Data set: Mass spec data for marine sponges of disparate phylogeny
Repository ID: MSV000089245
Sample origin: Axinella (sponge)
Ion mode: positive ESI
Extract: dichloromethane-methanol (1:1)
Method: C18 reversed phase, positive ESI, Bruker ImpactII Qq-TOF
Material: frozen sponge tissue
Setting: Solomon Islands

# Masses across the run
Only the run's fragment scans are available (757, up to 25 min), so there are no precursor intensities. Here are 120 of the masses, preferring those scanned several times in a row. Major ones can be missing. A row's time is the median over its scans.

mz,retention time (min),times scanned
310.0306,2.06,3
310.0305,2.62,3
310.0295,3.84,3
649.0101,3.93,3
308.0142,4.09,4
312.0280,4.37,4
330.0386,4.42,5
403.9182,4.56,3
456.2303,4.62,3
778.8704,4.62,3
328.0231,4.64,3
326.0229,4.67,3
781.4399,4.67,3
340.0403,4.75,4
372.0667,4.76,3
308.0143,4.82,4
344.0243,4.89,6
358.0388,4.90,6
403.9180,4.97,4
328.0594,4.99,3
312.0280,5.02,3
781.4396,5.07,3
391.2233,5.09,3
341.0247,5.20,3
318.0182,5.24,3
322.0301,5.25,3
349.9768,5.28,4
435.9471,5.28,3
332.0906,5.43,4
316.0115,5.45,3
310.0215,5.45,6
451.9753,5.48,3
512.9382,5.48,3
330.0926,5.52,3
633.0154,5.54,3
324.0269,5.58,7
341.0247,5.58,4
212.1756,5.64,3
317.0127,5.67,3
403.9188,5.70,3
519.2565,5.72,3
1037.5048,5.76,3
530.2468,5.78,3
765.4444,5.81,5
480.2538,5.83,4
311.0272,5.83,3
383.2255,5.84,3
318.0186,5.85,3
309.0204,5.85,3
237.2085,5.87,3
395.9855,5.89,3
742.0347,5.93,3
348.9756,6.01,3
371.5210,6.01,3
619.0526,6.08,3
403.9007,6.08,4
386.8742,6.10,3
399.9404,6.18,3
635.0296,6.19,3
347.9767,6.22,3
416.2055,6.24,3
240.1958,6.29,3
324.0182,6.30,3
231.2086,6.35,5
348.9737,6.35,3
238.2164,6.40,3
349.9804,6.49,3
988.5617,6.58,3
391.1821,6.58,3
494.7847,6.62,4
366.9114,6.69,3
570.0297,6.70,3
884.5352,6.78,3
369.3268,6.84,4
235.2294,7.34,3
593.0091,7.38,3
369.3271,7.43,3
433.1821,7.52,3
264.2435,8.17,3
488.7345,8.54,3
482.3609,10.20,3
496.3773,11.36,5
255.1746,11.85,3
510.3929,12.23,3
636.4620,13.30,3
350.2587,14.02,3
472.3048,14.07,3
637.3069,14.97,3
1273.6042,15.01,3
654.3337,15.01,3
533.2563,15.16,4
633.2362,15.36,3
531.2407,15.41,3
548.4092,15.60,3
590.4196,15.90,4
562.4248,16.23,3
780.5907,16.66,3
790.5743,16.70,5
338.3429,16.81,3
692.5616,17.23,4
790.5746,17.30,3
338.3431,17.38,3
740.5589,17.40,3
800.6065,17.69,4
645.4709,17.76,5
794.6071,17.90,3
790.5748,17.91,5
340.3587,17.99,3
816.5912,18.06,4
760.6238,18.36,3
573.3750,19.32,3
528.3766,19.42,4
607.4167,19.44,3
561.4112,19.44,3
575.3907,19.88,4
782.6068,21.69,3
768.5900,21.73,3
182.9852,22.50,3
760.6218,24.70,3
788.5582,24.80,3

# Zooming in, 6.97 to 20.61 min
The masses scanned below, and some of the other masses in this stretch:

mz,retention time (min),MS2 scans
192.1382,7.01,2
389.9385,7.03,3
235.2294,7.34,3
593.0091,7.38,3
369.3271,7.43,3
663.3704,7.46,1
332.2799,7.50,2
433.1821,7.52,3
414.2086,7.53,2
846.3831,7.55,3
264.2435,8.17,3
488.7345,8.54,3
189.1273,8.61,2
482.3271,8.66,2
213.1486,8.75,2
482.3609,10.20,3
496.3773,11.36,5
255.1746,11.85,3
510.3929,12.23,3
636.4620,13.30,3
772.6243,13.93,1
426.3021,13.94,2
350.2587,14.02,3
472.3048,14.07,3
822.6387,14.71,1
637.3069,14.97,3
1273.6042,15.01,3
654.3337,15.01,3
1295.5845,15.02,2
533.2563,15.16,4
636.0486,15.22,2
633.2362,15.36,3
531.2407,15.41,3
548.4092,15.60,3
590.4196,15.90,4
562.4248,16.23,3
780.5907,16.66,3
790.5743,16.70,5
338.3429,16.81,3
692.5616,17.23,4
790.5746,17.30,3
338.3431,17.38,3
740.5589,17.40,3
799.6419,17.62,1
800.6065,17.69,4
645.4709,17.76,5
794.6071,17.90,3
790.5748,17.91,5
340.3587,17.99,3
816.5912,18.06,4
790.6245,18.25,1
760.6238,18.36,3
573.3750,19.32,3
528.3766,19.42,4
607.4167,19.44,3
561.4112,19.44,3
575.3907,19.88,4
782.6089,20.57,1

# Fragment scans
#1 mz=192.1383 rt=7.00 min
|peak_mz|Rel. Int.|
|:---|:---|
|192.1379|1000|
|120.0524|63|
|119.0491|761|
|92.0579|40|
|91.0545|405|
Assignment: Putatively DEET (C12H17NO, [M+H]+): O=C(c1cccc(C)c1)N(CC)CC.
Fragment ions: 91.0545 C7H7+; 119.0491 C8H7O+; 192.1379 C12H18NO+ precursor

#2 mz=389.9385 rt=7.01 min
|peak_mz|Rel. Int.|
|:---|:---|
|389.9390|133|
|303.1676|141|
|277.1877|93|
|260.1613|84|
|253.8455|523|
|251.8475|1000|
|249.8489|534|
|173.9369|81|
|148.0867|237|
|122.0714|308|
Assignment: Small ions: 148.0867 C8H10N3+.

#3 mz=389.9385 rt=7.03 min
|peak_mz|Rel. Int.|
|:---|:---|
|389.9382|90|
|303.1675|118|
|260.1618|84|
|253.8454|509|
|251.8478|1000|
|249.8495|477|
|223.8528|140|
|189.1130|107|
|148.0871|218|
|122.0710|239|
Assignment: Small ions: 122.0710 C6H8N3+.

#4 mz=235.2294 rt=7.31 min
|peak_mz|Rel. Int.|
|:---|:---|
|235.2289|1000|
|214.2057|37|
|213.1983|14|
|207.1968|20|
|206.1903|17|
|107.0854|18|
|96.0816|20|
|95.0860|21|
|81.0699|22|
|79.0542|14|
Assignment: Mass differences fit C2H4 to 207.1968.

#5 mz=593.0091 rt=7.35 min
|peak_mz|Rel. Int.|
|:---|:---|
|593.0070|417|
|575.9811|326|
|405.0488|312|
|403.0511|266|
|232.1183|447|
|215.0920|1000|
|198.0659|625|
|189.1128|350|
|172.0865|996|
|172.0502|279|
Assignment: Mass differences fit NH3 to 575.9811. Small ions: 172.0865 C10H10N3+.

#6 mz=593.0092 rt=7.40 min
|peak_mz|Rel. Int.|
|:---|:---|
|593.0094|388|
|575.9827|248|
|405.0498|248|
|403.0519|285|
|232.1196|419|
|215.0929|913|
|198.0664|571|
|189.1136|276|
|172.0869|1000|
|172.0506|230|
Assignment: Mass differences fit NH3 to 575.9827.

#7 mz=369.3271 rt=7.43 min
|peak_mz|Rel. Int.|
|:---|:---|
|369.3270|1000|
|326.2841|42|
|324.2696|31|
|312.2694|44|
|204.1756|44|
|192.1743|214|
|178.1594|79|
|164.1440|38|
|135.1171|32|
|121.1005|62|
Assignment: C25H41N2+; most likely C25H40N2 as [M+H]+. No structure assigned. Estimated probability 0.95.
Structure candidates for C25H40N2 [M+H]+, most likely first: Haliclonadiamine, C1=CC2C(CC3CCCCC32)NCCCNC2CC3CCCCC3C2C=C1, p=0.30; 1,3-bis(1-tricyclo[5.3.1.03,9]undecanyl)imidazolidine, C1CC2CC3CC(N4CCN(C56CC7CCCC(C5)C(C7)C6)C4)(C2)CC3C1, p=0.08; 1,4-bis(2-adamantyl)-1,4-diazepane, C1CN(C2C3CC4CC(C3)CC2C4)CCN(C2C3CC4CC(C3)CC2C4)C1, p=0.06; not listed, p=0.56
Fragment ions: 121.1005 C9H13+; 135.1171 C10H15+; 164.1440 C11H18N+; 178.1594 C12H20N+; 192.1743 C13H22N+; 204.1756 C14H22N+; 312.2694 C22H34N+; 324.2696 C23H34N+; 326.2841 C23H36N+; 369.3270 C25H41N2+ precursor

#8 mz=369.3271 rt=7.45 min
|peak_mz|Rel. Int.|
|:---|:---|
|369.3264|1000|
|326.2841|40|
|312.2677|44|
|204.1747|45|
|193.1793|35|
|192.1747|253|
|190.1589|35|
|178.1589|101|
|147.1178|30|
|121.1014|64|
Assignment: C25H41N2+; most likely C25H40N2 as [M+H]+. No structure assigned. Estimated probability 0.74.
Structure candidates for C25H40N2 [M+H]+, most likely first: Haliclonadiamine, C1=CC2C(CC3CCCCC32)NCCCNC2CC3CCCCC3C2C=C1, p=0.13; not listed, p=0.87
Fragment ions: 121.1014 C9H13+; 147.1178 C11H15+; 178.1589 C12H20N+; 190.1589 C13H20N+; 192.1747 C13H22N+; 204.1747 C14H22N+; 312.2677 C22H34N+; 326.2841 C23H36N+; 369.3264 C25H41N2+ precursor

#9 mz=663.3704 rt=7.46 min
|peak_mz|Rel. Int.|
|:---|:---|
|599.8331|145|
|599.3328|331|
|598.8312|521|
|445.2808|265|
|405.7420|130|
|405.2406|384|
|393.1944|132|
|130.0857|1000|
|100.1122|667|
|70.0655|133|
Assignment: Small ions: 100.1122 C6H14N+, 70.0655 C4H8N+.

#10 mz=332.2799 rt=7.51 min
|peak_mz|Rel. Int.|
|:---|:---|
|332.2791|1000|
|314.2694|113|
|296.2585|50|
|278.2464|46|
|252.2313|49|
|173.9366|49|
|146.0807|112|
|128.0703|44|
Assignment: C18H38NO4+; most likely C18H37NO4 as [M+H]+. No structure assigned. Estimated probability 0.97.
Structure candidates for C18H37NO4 [M+H]+, most likely first: batzellaside A, CCCCCCCCCCC(O)CC1CC(O)C(O)C(CO)N1, p=0.15; 1-dodecyl-2-(hydroxymethyl)piperidine-3,4,5-triol, CCCCCCCCCCCCN1CC(O)C(O)C(O)C1CO, p=0.12; CCCCCCCCCCCCC(O)C1NC(CO)C(O)C1O, p=0.04; not listed, p=0.69
Fragment ions: 128.0703 C6H10NO2+; 146.0807 C6H12NO3+; 252.2313 C16H30NO+; 296.2585 C18H34NO2+; 314.2694 C18H36NO3+; 332.2791 C18H38NO4+ precursor

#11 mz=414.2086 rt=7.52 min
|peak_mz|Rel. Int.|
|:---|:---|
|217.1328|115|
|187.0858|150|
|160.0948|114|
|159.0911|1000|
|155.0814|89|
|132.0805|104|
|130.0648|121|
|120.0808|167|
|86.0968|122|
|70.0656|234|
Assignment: Small ions: 159.0911 C10H11N2+, 132.0805 C9H10N+, 130.0648 C9H8N+, 120.0808 C8H10N+, 86.0968 C5H12N+, 70.0656 C4H8N+. Possible markers: 159.0911 (tryptophan immonium), 120.0808 (phenylalanine immonium), 70.0656 (proline immonium).

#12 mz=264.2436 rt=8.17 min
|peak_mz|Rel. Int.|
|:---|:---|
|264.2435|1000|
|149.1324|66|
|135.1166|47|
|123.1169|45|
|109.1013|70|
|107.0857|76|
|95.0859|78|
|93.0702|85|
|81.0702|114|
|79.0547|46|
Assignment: C16H30N3+; most likely C16H29N3 as [M+H]+. No structure assigned. Estimated probability 0.84.
Fragment ions: 79.0547 C6H7+; 81.0702 C6H9+; 93.0702 C7H9+; 95.0859 C7H11+; 107.0857 C8H11+; 109.1013 C8H13+; 123.1169 C9H15+; 135.1166 C10H15+; 149.1324 C11H17+; 264.2435 C16H30N3+ precursor

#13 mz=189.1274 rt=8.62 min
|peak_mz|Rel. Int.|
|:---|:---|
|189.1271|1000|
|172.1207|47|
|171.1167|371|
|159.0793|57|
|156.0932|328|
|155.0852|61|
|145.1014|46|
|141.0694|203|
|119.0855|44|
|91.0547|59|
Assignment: Ion formula C13H17O+; adduct and structure open. Estimated probability 0.99.
Fragment ions: 91.0547 C7H7+; 119.0855 C9H11+; 141.0694 C11H9+; 145.1014 C11H13+; 155.0852 C12H11+; 156.0932 C12H12+•; 171.1167 C13H15+; 189.1271 C13H17O+ precursor

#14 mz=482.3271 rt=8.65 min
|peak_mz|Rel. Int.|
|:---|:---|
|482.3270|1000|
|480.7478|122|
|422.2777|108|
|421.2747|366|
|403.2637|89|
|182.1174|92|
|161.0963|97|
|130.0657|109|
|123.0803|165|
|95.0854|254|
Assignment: Tentative composition C30H44NO4+. Estimated probability 0.53.
Fragment ions: 95.0854 C7H11+; 123.0803 C8H11O+; 130.0657 C9H8N+; 161.0963 C11H13O+; 182.1174 C10H16NO2+; 403.2637 C28H35O2+; 421.2747 C28H37O3+; 482.3270 C30H44NO4+ precursor

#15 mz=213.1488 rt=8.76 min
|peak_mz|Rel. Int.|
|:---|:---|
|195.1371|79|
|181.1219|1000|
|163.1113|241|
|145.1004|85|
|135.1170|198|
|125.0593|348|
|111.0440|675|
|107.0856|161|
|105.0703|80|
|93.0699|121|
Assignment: Ion formula C12H21O3+; adduct and structure open. Estimated probability 1.00.
Fragment ions: 93.0699 C7H9+; 105.0703 C8H9+; 107.0856 C8H11+; 111.0440 C6H7O2+; 125.0593 C7H9O2+; 135.1170 C10H15+; 145.1004 C11H13+; 163.1113 C11H15O+; 181.1219 C11H17O2+; 195.1371 C12H19O2+

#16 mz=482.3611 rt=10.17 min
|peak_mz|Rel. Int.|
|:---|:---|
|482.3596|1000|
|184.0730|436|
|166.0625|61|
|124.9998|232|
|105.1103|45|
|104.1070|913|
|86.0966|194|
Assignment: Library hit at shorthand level: LPC O-16:0 | C24H52NO6P | [M+H]+.
Fragment ions: 86.0966 C5H12N+; 104.1070 C5H14NO+; 124.9998 C2H6O4P+; 166.0625 C5H13NO3P+; 184.0730 C5H15NO4P+; 482.3596 C24H53NO6P+ precursor

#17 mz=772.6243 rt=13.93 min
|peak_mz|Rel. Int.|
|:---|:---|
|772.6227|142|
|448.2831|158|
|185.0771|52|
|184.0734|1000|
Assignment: C44H87NO7P+; most likely C44H86NO7P as [M+H]+. No structure assigned. Estimated probability 0.89.
Fragment ions: 184.0734 C5H15NO4P+; 448.2831 C22H43NO6P+; 772.6227 C44H87NO7P+ precursor

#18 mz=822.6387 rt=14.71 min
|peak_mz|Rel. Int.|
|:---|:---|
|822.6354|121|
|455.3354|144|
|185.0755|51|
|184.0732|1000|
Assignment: C48H89NO7P+; most likely C48H88NO7P as [M+H]+. No structure assigned. Estimated probability 0.85.
Fragment ions: 184.0732 C5H15NO4P+; 822.6354 C48H89NO7P+ precursor

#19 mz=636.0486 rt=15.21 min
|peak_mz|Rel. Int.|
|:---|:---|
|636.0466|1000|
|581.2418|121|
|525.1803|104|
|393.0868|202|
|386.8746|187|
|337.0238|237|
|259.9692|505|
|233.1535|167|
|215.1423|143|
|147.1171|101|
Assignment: Small ions: 147.1171 C11H15+.

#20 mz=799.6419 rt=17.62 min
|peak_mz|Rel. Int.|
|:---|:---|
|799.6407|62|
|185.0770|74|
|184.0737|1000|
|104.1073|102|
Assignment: Probably PC O-38:3, C46H88NO7P, as [M+H]+. What was isolated is the M+1 isotope of that ion. Estimated probability 0.79.

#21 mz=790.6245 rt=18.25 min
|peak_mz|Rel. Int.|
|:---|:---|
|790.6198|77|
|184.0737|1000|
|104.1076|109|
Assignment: Tentatively the lipid PC 36:1 (C44H86NO8P, [M+H]+). What was isolated is the M+2 isotope of that ion. Estimated probability 0.50.

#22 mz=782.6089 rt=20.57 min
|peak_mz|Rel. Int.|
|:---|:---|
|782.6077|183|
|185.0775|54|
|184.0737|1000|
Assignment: Tentative composition C45H85NO7P+. Estimated probability 0.85.
Fragment ions: 184.0737 C5H15NO4P+; 782.6077 C45H85NO7P+ precursor

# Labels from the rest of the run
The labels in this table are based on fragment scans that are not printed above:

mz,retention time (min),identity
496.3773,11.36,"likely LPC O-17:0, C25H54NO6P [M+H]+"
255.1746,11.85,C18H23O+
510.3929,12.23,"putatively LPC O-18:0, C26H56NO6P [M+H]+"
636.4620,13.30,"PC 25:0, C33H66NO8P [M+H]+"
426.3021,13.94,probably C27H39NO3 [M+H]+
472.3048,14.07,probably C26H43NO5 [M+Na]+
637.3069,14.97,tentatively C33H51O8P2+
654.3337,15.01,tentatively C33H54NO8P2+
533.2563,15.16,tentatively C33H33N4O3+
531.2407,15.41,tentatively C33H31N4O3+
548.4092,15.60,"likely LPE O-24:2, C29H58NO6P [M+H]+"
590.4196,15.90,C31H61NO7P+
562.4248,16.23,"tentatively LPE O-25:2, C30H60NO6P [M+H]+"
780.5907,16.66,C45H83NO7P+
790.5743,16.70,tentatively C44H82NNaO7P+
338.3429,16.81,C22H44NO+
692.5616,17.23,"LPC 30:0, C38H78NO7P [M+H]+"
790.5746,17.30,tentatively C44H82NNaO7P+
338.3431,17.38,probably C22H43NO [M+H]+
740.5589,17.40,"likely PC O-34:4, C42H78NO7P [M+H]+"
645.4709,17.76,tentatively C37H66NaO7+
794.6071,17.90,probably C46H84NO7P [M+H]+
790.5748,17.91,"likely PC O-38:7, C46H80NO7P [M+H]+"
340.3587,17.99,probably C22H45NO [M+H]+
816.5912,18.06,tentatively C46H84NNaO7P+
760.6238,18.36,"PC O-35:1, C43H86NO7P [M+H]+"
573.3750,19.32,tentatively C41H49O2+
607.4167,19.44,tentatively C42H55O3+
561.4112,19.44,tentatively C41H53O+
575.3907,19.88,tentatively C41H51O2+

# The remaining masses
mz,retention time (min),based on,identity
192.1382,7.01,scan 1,"putatively DEET, C12H17NO [M+H]+"
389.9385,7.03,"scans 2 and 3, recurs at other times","unlabelled (perhaps background, or a peak's tail)"
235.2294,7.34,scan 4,unlabelled
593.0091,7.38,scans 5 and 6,unlabelled
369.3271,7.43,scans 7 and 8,probably C25H40N2 [M+H]+
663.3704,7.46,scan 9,unlabelled
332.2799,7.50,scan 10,probably C18H37NO4 [M+H]+
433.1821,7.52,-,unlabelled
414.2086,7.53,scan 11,unlabelled
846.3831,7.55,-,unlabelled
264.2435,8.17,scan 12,probably C16H29N3 [M+H]+
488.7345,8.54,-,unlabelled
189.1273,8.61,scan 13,C13H17O+
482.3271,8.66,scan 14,tentatively C30H44NO4+
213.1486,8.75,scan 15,C12H21O3+
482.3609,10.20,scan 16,"putatively LPC O-16:0, C24H52NO6P [M+H]+"
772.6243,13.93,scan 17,probably C44H86NO7P [M+H]+
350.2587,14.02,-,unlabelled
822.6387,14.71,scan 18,probably C48H88NO7P [M+H]+
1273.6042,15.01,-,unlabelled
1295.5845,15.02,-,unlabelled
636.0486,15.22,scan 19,unlabelled
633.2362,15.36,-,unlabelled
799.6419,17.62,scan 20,perhaps an isotope peak of C46H89NO7P+
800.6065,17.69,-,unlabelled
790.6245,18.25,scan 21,perhaps an isotope peak of C44H87NO8P+
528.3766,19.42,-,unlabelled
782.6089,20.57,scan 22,tentatively C45H85NO7P+